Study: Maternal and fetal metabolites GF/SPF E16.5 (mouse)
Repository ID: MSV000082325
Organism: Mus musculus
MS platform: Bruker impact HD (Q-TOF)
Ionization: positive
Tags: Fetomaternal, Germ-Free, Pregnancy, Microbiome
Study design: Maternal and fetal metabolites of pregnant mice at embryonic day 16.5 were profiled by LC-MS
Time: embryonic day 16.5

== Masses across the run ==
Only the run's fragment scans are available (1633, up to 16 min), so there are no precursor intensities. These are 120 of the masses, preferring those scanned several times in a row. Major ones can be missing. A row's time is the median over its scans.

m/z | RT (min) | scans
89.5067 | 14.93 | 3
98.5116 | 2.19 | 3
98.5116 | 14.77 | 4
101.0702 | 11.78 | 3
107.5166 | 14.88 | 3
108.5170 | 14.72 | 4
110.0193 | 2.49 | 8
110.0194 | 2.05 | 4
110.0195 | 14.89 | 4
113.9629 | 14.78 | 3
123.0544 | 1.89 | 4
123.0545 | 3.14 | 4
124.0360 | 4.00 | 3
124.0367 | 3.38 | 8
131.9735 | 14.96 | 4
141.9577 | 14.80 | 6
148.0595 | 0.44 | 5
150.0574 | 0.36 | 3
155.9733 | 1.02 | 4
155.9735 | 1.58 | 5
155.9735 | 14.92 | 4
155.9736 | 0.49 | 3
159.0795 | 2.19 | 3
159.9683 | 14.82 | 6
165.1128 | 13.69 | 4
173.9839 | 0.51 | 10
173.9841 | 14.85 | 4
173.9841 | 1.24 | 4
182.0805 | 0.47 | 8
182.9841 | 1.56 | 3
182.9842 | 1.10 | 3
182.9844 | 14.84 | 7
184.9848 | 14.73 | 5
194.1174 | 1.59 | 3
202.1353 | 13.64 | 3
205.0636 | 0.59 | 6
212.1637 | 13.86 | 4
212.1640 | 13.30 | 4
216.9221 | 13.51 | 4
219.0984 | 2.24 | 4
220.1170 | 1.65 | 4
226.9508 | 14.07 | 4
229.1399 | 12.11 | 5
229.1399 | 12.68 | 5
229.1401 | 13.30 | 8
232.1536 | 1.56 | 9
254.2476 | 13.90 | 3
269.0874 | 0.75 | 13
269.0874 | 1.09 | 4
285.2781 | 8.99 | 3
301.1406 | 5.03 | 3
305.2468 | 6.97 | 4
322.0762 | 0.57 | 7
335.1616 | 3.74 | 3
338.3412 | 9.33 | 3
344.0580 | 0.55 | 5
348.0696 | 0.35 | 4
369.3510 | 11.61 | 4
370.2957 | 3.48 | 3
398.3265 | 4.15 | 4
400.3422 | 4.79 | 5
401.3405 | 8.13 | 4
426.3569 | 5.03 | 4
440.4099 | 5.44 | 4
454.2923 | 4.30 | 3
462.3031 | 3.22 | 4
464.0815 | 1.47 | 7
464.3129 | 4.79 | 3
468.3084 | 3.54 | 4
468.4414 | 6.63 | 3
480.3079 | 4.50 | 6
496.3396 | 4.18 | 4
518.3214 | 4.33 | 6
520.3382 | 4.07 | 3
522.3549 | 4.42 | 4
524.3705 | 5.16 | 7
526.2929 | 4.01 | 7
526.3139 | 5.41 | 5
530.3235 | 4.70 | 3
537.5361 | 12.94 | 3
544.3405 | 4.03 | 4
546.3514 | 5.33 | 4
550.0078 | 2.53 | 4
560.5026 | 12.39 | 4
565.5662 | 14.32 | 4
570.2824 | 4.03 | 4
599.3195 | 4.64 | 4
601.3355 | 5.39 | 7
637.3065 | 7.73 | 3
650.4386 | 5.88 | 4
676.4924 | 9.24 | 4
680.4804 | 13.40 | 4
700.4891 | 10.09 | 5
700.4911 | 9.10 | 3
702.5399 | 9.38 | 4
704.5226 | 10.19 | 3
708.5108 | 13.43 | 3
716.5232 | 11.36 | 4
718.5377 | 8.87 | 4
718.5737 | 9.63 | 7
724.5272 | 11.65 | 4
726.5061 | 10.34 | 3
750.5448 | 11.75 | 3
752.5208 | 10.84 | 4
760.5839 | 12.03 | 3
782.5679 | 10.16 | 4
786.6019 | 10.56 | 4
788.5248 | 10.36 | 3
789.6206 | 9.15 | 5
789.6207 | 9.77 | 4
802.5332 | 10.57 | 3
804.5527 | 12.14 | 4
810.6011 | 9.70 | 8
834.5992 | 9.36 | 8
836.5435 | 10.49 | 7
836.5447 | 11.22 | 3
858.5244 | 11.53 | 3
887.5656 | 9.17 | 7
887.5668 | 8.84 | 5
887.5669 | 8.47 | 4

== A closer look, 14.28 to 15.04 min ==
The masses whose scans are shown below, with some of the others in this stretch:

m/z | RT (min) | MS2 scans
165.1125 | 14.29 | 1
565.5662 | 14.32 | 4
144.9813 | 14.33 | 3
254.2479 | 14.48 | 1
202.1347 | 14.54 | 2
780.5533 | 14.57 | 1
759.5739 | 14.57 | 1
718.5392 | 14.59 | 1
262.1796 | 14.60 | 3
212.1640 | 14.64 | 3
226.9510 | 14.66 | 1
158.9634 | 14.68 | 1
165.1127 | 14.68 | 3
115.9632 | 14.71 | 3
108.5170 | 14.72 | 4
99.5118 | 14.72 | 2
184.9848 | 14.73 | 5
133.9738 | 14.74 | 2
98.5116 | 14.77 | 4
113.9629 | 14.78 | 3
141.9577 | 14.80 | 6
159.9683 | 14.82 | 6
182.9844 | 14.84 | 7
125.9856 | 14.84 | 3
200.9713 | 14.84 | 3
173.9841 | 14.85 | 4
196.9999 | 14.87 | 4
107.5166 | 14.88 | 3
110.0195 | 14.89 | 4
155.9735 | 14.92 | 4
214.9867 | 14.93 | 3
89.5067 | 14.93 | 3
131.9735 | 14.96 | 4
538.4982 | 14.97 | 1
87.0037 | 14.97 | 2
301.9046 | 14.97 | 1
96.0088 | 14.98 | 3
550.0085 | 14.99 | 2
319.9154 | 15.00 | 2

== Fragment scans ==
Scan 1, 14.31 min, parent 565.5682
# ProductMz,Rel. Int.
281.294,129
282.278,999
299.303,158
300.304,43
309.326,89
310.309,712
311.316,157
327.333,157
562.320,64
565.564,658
Tentatively N-[2-(hexadecanoylamino)ethyl]octadecanamide, CCCCCCCCCCCCCCCCCC(=O)NCCNC(=O)CCCCCCCCCCCCCCC or a related isomer (C36H72N2O2, [M+H]+). Confidence 0.52.
Annotated peaks: 565.564 = C36H73N2O2+ precursor; 310.309 = C20H40NO+; 309.326 = C20H41N2+; 299.303 = C18H39N2O+; 282.278 = C18H36NO+; 281.294 = C18H37N2+
Ranked candidates for C36H72N2O2 [M+H]+: 0.41 N-[2-(hexadecanoylamino)ethyl]octadecanamide, CCCCCCCCCCCCCCCCCC(=O)NCCNC(=O)CCCCCCCCCCCCCCC; 0.59 something else

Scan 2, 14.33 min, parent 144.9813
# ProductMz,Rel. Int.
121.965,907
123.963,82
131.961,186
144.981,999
Likely inorganic or metal-containing ion. Confidence 0.80.

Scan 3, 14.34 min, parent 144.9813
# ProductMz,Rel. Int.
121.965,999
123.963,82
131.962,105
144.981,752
Likely inorganic or metal-containing ion. Confidence 0.80.

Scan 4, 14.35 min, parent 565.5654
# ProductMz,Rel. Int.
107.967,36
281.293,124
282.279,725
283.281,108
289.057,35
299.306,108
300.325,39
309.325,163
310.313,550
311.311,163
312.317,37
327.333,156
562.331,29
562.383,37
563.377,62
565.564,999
Ion formula probably C36H73N2O2+. The call may need more than this one scan.

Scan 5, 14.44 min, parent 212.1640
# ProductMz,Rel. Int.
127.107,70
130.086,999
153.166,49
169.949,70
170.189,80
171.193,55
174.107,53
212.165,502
C12H22NO2+; most likely C12H21NO2 as [M+H]+. No structure assigned. A better scan would help confirm this. Confidence 0.81.
Annotated peaks: 212.165 = C12H22NO2+ precursor; 130.086 = C6H12NO2+ (loss of C6H10)
Ranked candidates for C12H21NO2 [M+H]+: 0.17 cyclohexyl piperidine-2-carboxylate, O=C(OC1CCCCC1)C1CCCCN1; 0.07 1-cyclohexylpiperidine-2-carboxylic acid, O=C(O)C1CCCCN1C1CCCCC1; 0.76 something else

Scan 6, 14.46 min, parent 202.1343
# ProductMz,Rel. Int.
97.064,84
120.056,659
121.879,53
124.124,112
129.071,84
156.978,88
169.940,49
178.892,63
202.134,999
Ranked ion formulas (unconfirmed): C12H16N3+ 0.15.

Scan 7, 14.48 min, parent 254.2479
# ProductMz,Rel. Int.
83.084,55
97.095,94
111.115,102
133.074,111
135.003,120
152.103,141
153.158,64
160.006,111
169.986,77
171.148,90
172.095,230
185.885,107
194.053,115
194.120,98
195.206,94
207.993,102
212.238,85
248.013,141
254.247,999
Ion formula probably C16H32NO+. A better scan would help confirm this.

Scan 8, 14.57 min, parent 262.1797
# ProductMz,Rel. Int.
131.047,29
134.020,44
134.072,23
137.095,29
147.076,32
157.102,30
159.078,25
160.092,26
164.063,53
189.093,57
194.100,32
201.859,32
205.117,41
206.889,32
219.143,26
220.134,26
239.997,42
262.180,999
Ion formula probably C16H24NO2+. A better scan would help confirm this.

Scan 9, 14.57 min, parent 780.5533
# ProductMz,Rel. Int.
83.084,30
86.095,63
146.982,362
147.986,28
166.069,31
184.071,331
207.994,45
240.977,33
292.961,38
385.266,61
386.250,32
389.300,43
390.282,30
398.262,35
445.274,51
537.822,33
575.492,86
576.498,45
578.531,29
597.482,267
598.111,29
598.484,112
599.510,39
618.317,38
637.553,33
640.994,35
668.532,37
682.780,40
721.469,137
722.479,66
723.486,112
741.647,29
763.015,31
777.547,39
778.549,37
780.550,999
Ion formula probably C44H79NO8P+.

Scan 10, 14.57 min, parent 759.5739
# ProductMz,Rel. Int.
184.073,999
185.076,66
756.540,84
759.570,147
A weak lead: PC 34:2, C42H80NO8P, [M+H]+. What was isolated is the M+1 isotope of that ion. Confidence 0.66.

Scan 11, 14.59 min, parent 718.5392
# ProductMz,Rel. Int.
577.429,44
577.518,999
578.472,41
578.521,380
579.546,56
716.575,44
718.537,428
Level 3: PE 34:1 | C39H76NO8P | [M+H]+. Sum composition; the individual chains are not resolved.
Annotated peaks: 718.537 = C39H77NO8P+ precursor; 577.518 = C37H69O4+

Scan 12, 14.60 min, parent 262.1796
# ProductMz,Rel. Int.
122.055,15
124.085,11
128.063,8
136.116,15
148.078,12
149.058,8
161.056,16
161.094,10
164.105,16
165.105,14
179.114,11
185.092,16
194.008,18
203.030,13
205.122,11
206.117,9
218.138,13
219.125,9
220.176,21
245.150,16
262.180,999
Ion formula probably C16H24NO2+.

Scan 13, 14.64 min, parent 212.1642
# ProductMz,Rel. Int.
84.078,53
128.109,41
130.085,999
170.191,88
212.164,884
The ion is C12H22NO2+. A better scan would help confirm this. Confidence 0.97.
Annotated peaks: 212.164 = C12H22NO2+ precursor; 130.085 = C6H12NO2+ (loss of C6H10)
Ranked candidates for C12H21NO2 [M+H]+: 0.22 1-cyclohexylpiperidine-2-carboxylic acid, O=C(O)C1CCCCN1C1CCCCC1; 0.18 1-(cyclohexylamino)cyclopentane-1-carboxylic acid, O=C(O)C1(NC2CCCCC2)CCCC1; 0.04 cyclohexyl piperidine-2-carboxylate, O=C(OC1CCCCC1)C1CCCCN1; 0.56 something else

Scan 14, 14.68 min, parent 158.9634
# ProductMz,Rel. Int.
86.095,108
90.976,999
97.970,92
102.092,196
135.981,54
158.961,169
Likely salt cluster ion. Confidence 0.65.

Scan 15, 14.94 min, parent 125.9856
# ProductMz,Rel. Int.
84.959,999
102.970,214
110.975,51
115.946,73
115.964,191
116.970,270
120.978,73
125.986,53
Likely inorganic or metal-containing ion. Confidence 0.80.

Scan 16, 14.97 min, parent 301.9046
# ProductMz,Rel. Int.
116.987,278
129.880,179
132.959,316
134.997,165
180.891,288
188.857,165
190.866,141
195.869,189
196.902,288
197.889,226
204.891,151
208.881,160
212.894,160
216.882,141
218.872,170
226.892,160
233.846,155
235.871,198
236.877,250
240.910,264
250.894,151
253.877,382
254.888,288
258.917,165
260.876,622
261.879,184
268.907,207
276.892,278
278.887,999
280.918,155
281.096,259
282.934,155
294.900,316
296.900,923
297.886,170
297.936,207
Likely inorganic or metal-containing ion. Confidence 0.65.

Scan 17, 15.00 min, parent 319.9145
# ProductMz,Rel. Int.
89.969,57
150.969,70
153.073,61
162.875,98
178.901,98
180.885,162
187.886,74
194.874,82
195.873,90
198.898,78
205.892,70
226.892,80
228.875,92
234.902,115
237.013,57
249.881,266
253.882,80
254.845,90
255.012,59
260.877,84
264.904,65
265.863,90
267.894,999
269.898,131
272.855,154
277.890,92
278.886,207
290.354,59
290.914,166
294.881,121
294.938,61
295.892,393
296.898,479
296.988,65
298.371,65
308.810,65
Likely inorganic or metal-containing ion. Confidence 0.65.

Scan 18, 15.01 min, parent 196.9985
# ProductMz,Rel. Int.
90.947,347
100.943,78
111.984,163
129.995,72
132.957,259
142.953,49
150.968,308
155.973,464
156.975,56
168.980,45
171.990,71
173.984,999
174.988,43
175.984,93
Likely inorganic or metal-containing ion. Confidence 0.80.

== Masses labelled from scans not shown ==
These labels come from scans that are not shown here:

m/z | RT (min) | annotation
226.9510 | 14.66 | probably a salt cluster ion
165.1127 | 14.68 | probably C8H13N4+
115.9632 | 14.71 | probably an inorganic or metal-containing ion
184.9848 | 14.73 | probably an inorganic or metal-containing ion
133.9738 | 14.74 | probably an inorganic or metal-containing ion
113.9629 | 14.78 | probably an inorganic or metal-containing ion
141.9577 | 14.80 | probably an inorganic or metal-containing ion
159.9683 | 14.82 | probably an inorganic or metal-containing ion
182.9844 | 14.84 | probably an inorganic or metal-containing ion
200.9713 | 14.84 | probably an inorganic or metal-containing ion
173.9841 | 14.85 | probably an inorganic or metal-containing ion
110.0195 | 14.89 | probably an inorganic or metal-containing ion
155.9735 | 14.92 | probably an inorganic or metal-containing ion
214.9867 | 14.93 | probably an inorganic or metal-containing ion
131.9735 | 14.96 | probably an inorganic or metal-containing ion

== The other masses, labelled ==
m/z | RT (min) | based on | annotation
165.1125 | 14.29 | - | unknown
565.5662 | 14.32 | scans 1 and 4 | tentatively N-[2-(hexadecanoylamino)ethyl]octadecanamide or an isomer, C36H72N2O2 [M+H]+, usually a lab contaminant
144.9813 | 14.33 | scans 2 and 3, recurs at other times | probably an inorganic or metal-containing ion (perhaps background, or a peak's tail)
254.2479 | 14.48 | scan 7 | tentatively C16H32NO+
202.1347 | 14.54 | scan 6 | unknown
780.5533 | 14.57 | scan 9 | tentatively C44H79NO8P+
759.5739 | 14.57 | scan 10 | perhaps an isotope peak of C42H81NO8P+
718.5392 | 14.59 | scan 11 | PE 34:1, C39H76NO8P [M+H]+
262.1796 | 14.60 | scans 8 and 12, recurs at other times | tentatively C16H24NO2+ (perhaps background, or a peak's tail)
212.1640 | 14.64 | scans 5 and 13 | probably C12H21NO2 [M+H]+
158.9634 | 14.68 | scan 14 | probably a salt cluster ion
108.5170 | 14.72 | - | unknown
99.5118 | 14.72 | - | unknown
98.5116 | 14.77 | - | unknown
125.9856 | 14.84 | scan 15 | probably an inorganic or metal-containing ion
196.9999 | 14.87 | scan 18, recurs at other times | probably an inorganic or metal-containing ion (perhaps background, or a peak's tail)
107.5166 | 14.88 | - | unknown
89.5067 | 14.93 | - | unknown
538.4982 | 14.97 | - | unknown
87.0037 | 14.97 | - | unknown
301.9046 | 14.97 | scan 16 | probably an inorganic or metal-containing ion
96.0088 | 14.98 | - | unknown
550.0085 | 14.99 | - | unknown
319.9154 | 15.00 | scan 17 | probably an inorganic or metal-containing ion